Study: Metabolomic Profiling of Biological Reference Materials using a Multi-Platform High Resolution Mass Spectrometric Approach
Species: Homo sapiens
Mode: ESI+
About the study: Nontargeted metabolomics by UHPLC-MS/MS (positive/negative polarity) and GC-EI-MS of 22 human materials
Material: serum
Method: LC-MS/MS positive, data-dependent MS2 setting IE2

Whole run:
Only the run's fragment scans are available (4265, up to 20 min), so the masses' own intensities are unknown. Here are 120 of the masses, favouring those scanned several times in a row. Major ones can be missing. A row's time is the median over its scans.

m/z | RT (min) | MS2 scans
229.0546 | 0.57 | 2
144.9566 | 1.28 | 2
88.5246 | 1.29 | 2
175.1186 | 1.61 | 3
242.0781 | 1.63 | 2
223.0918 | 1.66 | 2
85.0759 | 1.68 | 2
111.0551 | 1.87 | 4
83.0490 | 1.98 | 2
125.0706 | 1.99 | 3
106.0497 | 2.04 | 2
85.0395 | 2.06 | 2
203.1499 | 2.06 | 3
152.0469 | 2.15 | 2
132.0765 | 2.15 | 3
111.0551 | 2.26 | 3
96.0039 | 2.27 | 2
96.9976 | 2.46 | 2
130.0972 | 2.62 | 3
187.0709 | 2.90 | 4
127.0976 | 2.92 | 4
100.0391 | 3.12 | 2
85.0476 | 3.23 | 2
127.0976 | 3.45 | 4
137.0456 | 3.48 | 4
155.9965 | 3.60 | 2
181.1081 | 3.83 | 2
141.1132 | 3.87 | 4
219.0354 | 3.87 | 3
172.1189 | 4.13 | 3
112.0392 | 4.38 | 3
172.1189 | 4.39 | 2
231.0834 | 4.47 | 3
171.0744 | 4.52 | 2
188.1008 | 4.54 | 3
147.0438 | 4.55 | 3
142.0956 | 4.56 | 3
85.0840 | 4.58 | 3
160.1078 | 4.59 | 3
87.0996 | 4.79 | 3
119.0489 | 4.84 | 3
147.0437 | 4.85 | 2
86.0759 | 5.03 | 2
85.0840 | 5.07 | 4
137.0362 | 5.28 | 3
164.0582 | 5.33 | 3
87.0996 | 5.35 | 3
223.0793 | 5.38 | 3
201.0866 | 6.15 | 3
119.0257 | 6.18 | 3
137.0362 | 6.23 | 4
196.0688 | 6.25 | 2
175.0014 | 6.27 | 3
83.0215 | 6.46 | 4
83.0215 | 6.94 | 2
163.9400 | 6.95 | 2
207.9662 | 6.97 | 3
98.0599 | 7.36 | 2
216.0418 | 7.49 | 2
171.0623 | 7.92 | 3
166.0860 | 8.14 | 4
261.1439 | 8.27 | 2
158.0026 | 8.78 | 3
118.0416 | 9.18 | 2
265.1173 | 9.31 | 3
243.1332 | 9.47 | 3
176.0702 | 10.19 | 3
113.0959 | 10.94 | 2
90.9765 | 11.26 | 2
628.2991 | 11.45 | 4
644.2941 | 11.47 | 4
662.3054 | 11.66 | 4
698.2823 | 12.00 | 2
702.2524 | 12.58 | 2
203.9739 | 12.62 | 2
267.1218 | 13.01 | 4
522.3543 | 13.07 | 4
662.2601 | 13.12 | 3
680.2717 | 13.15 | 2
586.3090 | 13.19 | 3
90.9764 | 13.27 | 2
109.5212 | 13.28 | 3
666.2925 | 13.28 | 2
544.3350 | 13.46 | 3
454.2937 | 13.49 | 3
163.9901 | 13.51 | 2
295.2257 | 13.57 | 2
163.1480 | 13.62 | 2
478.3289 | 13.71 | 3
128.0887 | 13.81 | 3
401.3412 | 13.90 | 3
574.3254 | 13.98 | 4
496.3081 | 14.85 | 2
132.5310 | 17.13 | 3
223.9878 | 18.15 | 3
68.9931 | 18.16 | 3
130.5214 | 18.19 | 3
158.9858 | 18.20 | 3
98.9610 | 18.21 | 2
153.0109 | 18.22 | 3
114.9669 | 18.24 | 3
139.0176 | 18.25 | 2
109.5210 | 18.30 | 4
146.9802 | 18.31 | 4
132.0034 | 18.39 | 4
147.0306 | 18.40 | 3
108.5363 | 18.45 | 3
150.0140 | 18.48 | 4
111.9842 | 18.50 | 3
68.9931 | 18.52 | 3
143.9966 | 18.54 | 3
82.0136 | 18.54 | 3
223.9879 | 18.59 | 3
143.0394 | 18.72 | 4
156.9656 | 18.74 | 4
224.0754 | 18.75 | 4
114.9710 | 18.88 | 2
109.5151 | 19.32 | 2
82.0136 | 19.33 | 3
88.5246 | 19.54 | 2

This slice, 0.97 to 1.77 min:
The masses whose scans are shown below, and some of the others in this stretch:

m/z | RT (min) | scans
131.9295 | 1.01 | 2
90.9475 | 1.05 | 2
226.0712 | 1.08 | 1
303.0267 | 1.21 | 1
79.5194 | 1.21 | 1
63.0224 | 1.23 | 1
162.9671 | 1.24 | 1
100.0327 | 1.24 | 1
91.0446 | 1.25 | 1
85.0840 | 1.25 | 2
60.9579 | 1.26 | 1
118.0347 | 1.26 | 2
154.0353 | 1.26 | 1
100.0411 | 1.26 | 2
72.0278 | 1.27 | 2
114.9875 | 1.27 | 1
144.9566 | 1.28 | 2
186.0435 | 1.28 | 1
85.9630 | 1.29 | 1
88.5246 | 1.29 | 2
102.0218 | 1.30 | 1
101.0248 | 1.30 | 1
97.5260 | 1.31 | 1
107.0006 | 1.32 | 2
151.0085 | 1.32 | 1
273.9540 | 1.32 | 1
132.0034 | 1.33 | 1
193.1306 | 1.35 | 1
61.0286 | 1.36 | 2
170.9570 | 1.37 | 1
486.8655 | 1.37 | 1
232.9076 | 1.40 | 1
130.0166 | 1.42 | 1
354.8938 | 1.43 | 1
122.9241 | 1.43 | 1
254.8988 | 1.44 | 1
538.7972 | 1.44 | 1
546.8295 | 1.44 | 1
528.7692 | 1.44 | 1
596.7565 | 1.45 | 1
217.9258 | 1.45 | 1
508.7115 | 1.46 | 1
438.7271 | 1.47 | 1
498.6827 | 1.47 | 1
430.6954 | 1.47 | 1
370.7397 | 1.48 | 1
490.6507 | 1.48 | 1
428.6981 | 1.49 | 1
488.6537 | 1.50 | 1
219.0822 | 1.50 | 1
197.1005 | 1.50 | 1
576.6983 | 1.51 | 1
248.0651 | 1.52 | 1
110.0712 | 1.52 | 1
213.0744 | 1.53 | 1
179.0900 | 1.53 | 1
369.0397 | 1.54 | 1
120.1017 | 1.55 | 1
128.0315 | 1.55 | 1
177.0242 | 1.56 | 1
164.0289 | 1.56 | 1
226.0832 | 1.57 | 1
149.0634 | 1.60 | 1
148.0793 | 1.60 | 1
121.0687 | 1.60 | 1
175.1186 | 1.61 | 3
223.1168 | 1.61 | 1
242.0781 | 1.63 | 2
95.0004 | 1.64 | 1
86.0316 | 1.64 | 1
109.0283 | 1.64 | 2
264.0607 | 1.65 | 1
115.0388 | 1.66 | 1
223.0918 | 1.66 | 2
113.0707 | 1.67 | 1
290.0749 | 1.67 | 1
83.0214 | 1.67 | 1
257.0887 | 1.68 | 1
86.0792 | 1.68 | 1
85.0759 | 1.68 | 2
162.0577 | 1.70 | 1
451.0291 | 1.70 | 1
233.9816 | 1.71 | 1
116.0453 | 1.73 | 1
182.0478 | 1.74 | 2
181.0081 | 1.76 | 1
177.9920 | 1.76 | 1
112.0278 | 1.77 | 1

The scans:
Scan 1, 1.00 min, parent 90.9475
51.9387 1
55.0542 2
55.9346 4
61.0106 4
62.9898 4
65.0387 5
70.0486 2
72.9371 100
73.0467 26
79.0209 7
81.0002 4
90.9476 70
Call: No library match. Formula: undetermined. Losses from the precursor: H2O to 72.9371.

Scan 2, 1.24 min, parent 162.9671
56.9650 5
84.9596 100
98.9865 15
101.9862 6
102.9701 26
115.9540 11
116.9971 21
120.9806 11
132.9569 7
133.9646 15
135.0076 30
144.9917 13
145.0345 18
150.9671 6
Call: Reads as inorganic or metal-containing ion.

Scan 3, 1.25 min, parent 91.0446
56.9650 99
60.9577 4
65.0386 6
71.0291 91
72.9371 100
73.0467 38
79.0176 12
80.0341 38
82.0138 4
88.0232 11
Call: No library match. Formula: undetermined.

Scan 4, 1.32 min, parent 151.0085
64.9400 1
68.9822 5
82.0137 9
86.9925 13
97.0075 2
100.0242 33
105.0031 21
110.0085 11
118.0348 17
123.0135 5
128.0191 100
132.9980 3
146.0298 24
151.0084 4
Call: Probably not a sample metabolite as such: magnesium adduct ion, MgC3H6NO3Na+.

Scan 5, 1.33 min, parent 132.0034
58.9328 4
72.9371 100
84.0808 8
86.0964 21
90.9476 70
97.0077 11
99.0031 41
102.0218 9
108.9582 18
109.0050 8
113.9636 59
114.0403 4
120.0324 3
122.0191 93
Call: Reads as inorganic or metal-containing ion. A better scan would help confirm this.

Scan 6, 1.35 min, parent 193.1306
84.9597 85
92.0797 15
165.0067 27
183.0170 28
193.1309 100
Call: The ion is C9H18N2NaO+. This ion alone may not settle the call.

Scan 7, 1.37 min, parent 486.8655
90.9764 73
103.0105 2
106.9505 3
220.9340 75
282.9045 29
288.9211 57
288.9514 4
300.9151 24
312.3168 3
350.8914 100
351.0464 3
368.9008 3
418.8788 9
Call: Reads as inorganic or metal-containing ion.

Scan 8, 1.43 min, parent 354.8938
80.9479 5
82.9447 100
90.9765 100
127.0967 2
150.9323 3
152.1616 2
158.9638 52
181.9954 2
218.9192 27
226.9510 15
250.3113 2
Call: Reads as inorganic or metal-containing ion.

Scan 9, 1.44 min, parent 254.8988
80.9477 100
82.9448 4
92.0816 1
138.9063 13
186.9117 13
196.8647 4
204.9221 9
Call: Reads as inorganic or metal-containing ion.

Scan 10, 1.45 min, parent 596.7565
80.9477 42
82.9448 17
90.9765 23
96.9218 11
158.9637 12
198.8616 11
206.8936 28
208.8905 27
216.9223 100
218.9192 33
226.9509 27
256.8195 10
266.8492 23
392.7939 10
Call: Reads as inorganic or metal-containing ion.

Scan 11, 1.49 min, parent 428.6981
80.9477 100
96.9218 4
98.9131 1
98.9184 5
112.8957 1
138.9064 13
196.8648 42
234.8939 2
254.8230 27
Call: Reads as inorganic or metal-containing ion.

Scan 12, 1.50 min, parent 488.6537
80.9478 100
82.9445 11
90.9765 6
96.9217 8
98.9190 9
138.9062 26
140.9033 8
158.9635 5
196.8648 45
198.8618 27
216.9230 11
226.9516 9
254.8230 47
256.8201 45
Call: Reads as inorganic or metal-containing ion.

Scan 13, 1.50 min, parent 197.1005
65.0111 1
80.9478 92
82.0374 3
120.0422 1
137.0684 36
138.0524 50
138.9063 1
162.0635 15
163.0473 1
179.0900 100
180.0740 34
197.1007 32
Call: Likely Arginine, NC(N)=NCCCC(N)C(=O)O (C6H14N4O2, [M+Na]+). Class: Carboxylic acids and derivatives.
Structure candidates for C6H14N4O2 [M+Na]+, most likely first: Arginine, NC(N)=NCCCC(N)C(=O)O 77%; something else 23%
Peak formulas, by exact mass: 137.0684 C5H10N2NaO+; 138.0524 C5H9NNaO2+; 179.0900 C6H12N4NaO+; 180.0740 C6H11N3NaO2+; 197.1007 C6H14N4NaO2+ (precursor)

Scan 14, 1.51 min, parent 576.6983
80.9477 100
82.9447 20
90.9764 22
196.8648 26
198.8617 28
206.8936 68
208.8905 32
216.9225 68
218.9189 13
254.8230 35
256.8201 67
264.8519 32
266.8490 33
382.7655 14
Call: Reads as inorganic or metal-containing ion.

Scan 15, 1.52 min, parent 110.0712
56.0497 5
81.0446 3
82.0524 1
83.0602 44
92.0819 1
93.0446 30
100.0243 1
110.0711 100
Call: Likely formula C5H7N3 ([M+H]+, ion C5H8N3+).
Structure candidates for C5H7N3 [M+H]+, most likely first: 2-(1H-imidazol-5-yl)ethenamine, NC=Cc1cnc[nH]1 7%; 3,4-diaminopyridine, N=c1cc[nH]cc1N 4%; something else 89%
Peak formulas, by exact mass: 56.0497 C3H6N+; 81.0446 C4H5N2+; 83.0602 C4H7N2+; 93.0446 C5H5N2+; 110.0711 C5H8N3+ (precursor)

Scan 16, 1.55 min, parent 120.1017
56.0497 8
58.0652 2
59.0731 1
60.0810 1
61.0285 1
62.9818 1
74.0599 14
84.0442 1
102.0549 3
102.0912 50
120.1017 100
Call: The ion is C5H14NO2+.
Peak formulas, by exact mass: 56.0497 C3H6N+; 74.0599 C3H8NO+; 102.0912 C5H12NO+; 120.1017 C5H14NO2+ (precursor)

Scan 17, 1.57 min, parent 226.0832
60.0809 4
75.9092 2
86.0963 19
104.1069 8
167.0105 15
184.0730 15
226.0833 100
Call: The ion is C7H17NO5P+.
Structure candidates for C7H17NO5P [M]+, most likely first: 2-[acetyloxy(hydroxy)phosphoryl]oxyethyl-trimethylazanium, CC(=O)OP(=O)(O)OCC[N+](C)(C)C 10%; 2-[hydroxy(2-oxoethoxy)phosphoryl]oxyethyl-trimethylazanium, C[N+](C)(C)CCOP(=O)(O)OCC=O 7%; something else 83%
Peak formulas, by exact mass: 60.0809 C3H10N+; 86.0963 C5H12N+; 104.1069 C5H14NO+; 167.0105 C4H8O5P+; 184.0730 C5H15NO4P+; 226.0833 C7H17NO5P+ (precursor)

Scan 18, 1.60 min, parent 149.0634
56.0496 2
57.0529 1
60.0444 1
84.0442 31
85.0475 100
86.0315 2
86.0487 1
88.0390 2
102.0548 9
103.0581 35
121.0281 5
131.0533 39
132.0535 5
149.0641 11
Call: The ion is C5H10NO4+. The selected precursor is its M+1 isotope peak.

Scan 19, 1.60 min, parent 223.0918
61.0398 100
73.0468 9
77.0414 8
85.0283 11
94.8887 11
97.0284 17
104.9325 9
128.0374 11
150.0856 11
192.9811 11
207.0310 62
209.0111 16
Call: Likely formula C7H14N2O6 ([M+H]+, ion C7H15N2O6+). Class: Organooxygen compounds.
Structure candidates for C7H14N2O6 [M+H]+, most likely first: NC(=O)NC1OC(CO)C(O)C(O)C1O 35%; N=C(N)OC1OC(CO)C(O)C(O)C1O (in silico) 8%; something else 57%
Peak formulas, by exact mass: 85.0283 C4H5O2+; 97.0284 C5H5O2+

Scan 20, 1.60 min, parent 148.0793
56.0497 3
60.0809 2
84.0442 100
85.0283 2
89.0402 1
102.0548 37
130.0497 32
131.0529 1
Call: Likely Glutamine, NC(=O)CCC(N)C(=O)O (C5H10N2O3, [M+H]+). Class: Carboxylic acids and derivatives. The selected precursor is its M+1 isotope peak.

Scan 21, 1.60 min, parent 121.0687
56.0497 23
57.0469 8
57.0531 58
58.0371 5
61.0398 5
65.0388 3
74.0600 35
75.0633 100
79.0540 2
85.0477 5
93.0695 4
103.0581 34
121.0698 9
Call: The ion is C4H10NO3+. The selected precursor is its M+1 isotope peak.

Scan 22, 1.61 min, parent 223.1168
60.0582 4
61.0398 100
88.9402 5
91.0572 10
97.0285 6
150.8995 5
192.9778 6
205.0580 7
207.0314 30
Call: Reads as siloxane background ion. A better scan would help confirm this.

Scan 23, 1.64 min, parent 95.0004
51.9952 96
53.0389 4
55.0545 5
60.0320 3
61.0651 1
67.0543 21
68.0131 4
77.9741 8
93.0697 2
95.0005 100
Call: Tentatively chlorourea, NC(=O)NCl or a related isomer (CH3ClN2O, [M+H]+). Class: Carboxylic acids and derivatives.
Structure candidates for CH3ClN2O [M+H]+, most likely first: chlorourea, NC(=O)NCl 45%; something else 55%
Peak formulas, by exact mass: 77.9741 CHClNO+; 95.0005 CH4ClN2O+ (precursor)

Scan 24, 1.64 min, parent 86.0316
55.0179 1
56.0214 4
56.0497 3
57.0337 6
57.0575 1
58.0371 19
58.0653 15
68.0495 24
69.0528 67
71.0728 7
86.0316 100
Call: The ion is C4H5O2+. The selected precursor is its M+1 isotope peak.

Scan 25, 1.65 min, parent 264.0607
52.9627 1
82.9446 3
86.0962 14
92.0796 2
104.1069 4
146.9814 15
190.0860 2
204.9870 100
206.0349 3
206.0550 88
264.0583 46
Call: Ion formula probably C7H16NNaO6P+. This ion alone may not settle the call.
Peak formulas, by exact mass: 86.0962 C5H12N+; 146.9814 C2H5NaO4P+; 204.9870 C4H7NaO6P+; 206.0550 C5H14NNaO4P+; 264.0583 C7H16NNaO6P+ (precursor)

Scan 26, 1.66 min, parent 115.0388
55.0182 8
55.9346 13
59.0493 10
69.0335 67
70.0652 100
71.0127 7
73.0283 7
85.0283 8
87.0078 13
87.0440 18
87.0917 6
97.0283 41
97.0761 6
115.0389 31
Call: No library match. Formula: undetermined. Losses from the precursor: H2O to 97.0283, CO to 87.0440, C2H4 to 87.0078, CH2O2 to 69.0335. Fragments with one fitting formula: 97.0283 C5H5O2+, 87.0440 C4H7O2+, 87.0078 C3H3O3+, 85.0283 C4H5O2+, 73.0283 C3H5O2+, 71.0127 C3H3O2+, 69.0335 C4H5O+, 59.0493 C3H7O+, 55.0182 C3H3O+.

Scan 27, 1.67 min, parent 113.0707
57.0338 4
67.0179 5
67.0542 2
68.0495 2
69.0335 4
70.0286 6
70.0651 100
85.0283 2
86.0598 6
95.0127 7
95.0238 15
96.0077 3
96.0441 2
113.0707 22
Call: Likely formula C5H8N2O ([M+H]+, ion C5H9N2O+).
Peak formulas, by exact mass: 67.0179 C4H3O+; 69.0335 C4H5O+; 70.0286 C3H4NO+; 70.0651 C4H8N+; 86.0598 C4H8NO+; 113.0707 C5H9N2O+ (precursor)

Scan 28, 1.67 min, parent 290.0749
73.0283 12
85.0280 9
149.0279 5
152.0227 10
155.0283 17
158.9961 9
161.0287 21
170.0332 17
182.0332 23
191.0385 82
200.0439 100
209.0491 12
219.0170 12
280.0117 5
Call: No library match. Formula: undetermined. Fragments with one fitting formula: 85.0280 C4H5O2+, 73.0283 C3H5O2+.

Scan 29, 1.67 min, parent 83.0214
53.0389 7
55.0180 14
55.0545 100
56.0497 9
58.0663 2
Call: Ion formula probably CH4N2NaO+.

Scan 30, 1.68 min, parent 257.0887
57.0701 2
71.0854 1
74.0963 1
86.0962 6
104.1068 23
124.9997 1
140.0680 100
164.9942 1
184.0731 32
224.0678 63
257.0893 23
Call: Ion formula probably C7H18N2O6P+. This ion alone may not settle the call.

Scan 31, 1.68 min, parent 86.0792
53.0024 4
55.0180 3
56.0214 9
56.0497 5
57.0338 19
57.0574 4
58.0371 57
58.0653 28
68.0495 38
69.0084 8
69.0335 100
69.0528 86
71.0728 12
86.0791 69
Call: The ion is C4H9N2+. The selected precursor is its M+1 isotope peak.

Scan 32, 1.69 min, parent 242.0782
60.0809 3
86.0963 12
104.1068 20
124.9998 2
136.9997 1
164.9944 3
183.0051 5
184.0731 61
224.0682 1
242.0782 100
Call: Ion formula probably C7H17NO6P+.
Structure candidates for C7H17NO6P [M+H]+, most likely first: C[N+](C)(C)CCOP(=O)(O)OCC(=O)O 38%; something else 62%
Peak formulas, by exact mass: 60.0809 C3H10N+; 86.0963 C5H12N+; 104.1068 C5H14NO+; 164.9944 C4H6O5P+; 183.0051 C4H8O6P+; 184.0731 C5H15NO4P+; 242.0782 C7H17NO6P+ (precursor)

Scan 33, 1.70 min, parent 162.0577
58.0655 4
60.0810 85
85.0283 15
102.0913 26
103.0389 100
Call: Ion formula probably C6H12NO2S+. This ion alone may not settle the call.
Peak formulas, by exact mass: 60.0810 C3H10N+; 85.0283 C4H5O2+; 102.0913 C5H12NO+

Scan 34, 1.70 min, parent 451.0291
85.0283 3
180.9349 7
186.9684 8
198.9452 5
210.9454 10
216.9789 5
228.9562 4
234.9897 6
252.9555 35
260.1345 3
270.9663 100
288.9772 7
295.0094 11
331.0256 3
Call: Reads as inorganic or metal-containing ion.

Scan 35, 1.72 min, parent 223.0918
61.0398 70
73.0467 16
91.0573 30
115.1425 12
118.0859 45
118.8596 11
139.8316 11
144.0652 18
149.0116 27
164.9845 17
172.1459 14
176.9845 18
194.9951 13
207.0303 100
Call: The ion is C7H15N2O6+.

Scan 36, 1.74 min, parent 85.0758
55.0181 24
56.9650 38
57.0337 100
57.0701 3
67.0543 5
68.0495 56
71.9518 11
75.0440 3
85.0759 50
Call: Ion formula probably C4H9N2+.

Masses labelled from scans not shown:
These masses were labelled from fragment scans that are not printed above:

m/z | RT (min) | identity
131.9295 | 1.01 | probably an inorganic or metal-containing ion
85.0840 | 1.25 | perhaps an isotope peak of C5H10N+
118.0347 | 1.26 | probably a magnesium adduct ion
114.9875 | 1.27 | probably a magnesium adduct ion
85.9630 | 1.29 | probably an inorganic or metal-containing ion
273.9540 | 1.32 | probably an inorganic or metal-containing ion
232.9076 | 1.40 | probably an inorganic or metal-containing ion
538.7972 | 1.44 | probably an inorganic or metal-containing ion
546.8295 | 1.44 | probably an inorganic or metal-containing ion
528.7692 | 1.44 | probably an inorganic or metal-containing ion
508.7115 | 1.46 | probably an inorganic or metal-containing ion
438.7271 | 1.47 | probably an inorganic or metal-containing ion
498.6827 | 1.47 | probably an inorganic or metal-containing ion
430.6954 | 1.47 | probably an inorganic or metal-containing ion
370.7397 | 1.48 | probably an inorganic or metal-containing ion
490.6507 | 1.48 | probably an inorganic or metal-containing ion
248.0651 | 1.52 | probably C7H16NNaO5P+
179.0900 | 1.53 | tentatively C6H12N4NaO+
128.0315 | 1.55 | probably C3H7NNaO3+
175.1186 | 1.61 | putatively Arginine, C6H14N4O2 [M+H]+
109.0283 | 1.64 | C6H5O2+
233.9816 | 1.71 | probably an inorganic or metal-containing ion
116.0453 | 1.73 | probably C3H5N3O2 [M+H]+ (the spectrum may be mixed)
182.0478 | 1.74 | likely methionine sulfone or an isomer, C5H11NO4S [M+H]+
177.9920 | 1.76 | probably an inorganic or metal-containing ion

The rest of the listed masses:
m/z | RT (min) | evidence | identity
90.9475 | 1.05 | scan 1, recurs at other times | unknown (perhaps background, or a peak's tail)
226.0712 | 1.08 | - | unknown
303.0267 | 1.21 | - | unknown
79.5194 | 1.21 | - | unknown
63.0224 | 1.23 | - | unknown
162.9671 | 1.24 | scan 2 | probably an inorganic or metal-containing ion
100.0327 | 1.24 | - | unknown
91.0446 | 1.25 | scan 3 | unknown
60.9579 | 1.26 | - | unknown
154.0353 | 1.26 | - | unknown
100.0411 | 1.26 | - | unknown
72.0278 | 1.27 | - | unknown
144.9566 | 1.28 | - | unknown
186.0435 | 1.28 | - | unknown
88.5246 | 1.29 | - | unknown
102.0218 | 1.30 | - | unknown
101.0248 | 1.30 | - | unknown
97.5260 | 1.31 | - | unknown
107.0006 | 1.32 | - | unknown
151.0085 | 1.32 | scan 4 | probably a magnesium adduct ion
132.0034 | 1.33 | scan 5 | probably an inorganic or metal-containing ion
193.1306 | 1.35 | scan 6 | probably C9H18N2NaO+
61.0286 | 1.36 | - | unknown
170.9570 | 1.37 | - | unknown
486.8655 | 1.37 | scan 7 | probably an inorganic or metal-containing ion
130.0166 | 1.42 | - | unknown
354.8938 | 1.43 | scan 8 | probably an inorganic or metal-containing ion
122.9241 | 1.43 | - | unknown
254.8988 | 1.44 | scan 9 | probably an inorganic or metal-containing ion
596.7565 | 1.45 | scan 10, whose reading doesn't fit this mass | unknown
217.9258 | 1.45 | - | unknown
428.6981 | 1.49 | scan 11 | probably an inorganic or metal-containing ion
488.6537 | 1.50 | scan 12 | probably an inorganic or metal-containing ion
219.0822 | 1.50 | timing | probably [M+2Na-H]+ of the molecule that gives 197.1005 (likely Arginine)
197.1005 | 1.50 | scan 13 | likely Arginine, C6H14N4O2 [M+Na]+
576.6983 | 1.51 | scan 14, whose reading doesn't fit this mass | unknown
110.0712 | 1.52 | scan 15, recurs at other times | probably C5H7N3 [M+H]+ (perhaps background, or a peak's tail)
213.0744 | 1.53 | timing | probably [M+K]+ of the molecule that gives 197.1005 (likely Arginine)
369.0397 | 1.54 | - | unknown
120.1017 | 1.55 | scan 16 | C5H14NO2+
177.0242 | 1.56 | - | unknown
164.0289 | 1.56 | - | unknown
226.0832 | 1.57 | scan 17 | C7H17NO5P+
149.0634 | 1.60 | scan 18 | perhaps an isotope peak of C5H10NO4+
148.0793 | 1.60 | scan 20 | perhaps an isotope peak of C5H11N2O3+
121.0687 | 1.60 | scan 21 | perhaps an isotope peak of C4H10NO3+
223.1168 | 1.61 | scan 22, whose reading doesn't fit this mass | unknown
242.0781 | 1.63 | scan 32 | tentatively C7H17NO6P+
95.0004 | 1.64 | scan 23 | tentatively chlorourea or an isomer, CH3ClN2O [M+H]+
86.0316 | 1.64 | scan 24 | perhaps an isotope peak of C4H5O2+
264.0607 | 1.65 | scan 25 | tentatively C7H16NNaO6P+
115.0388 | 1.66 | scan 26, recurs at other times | unknown (perhaps background, or a peak's tail)
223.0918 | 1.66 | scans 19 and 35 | probably C7H14N2O6 [M+H]+
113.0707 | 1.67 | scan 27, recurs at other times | probably C5H8N2O [M+H]+ (perhaps background, or a peak's tail)
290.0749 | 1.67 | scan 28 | unknown
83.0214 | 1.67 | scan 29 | tentatively CH4N2NaO+
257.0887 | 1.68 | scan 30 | tentatively C7H18N2O6P+
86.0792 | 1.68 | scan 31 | perhaps an isotope peak of C4H9N2+
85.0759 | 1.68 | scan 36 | tentatively C4H9N2+
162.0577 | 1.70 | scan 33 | tentatively C6H12NO2S+
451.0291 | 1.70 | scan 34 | probably an inorganic or metal-containing ion
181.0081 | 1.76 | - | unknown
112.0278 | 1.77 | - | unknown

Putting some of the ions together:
- At 1.50 min, 3 masses probably come from one molecule, likely Arginine (C6H14N4O2): 197.1005 [M+Na]+, 213.0744 [M+K]+ and 219.0822 [M+2Na-H]+.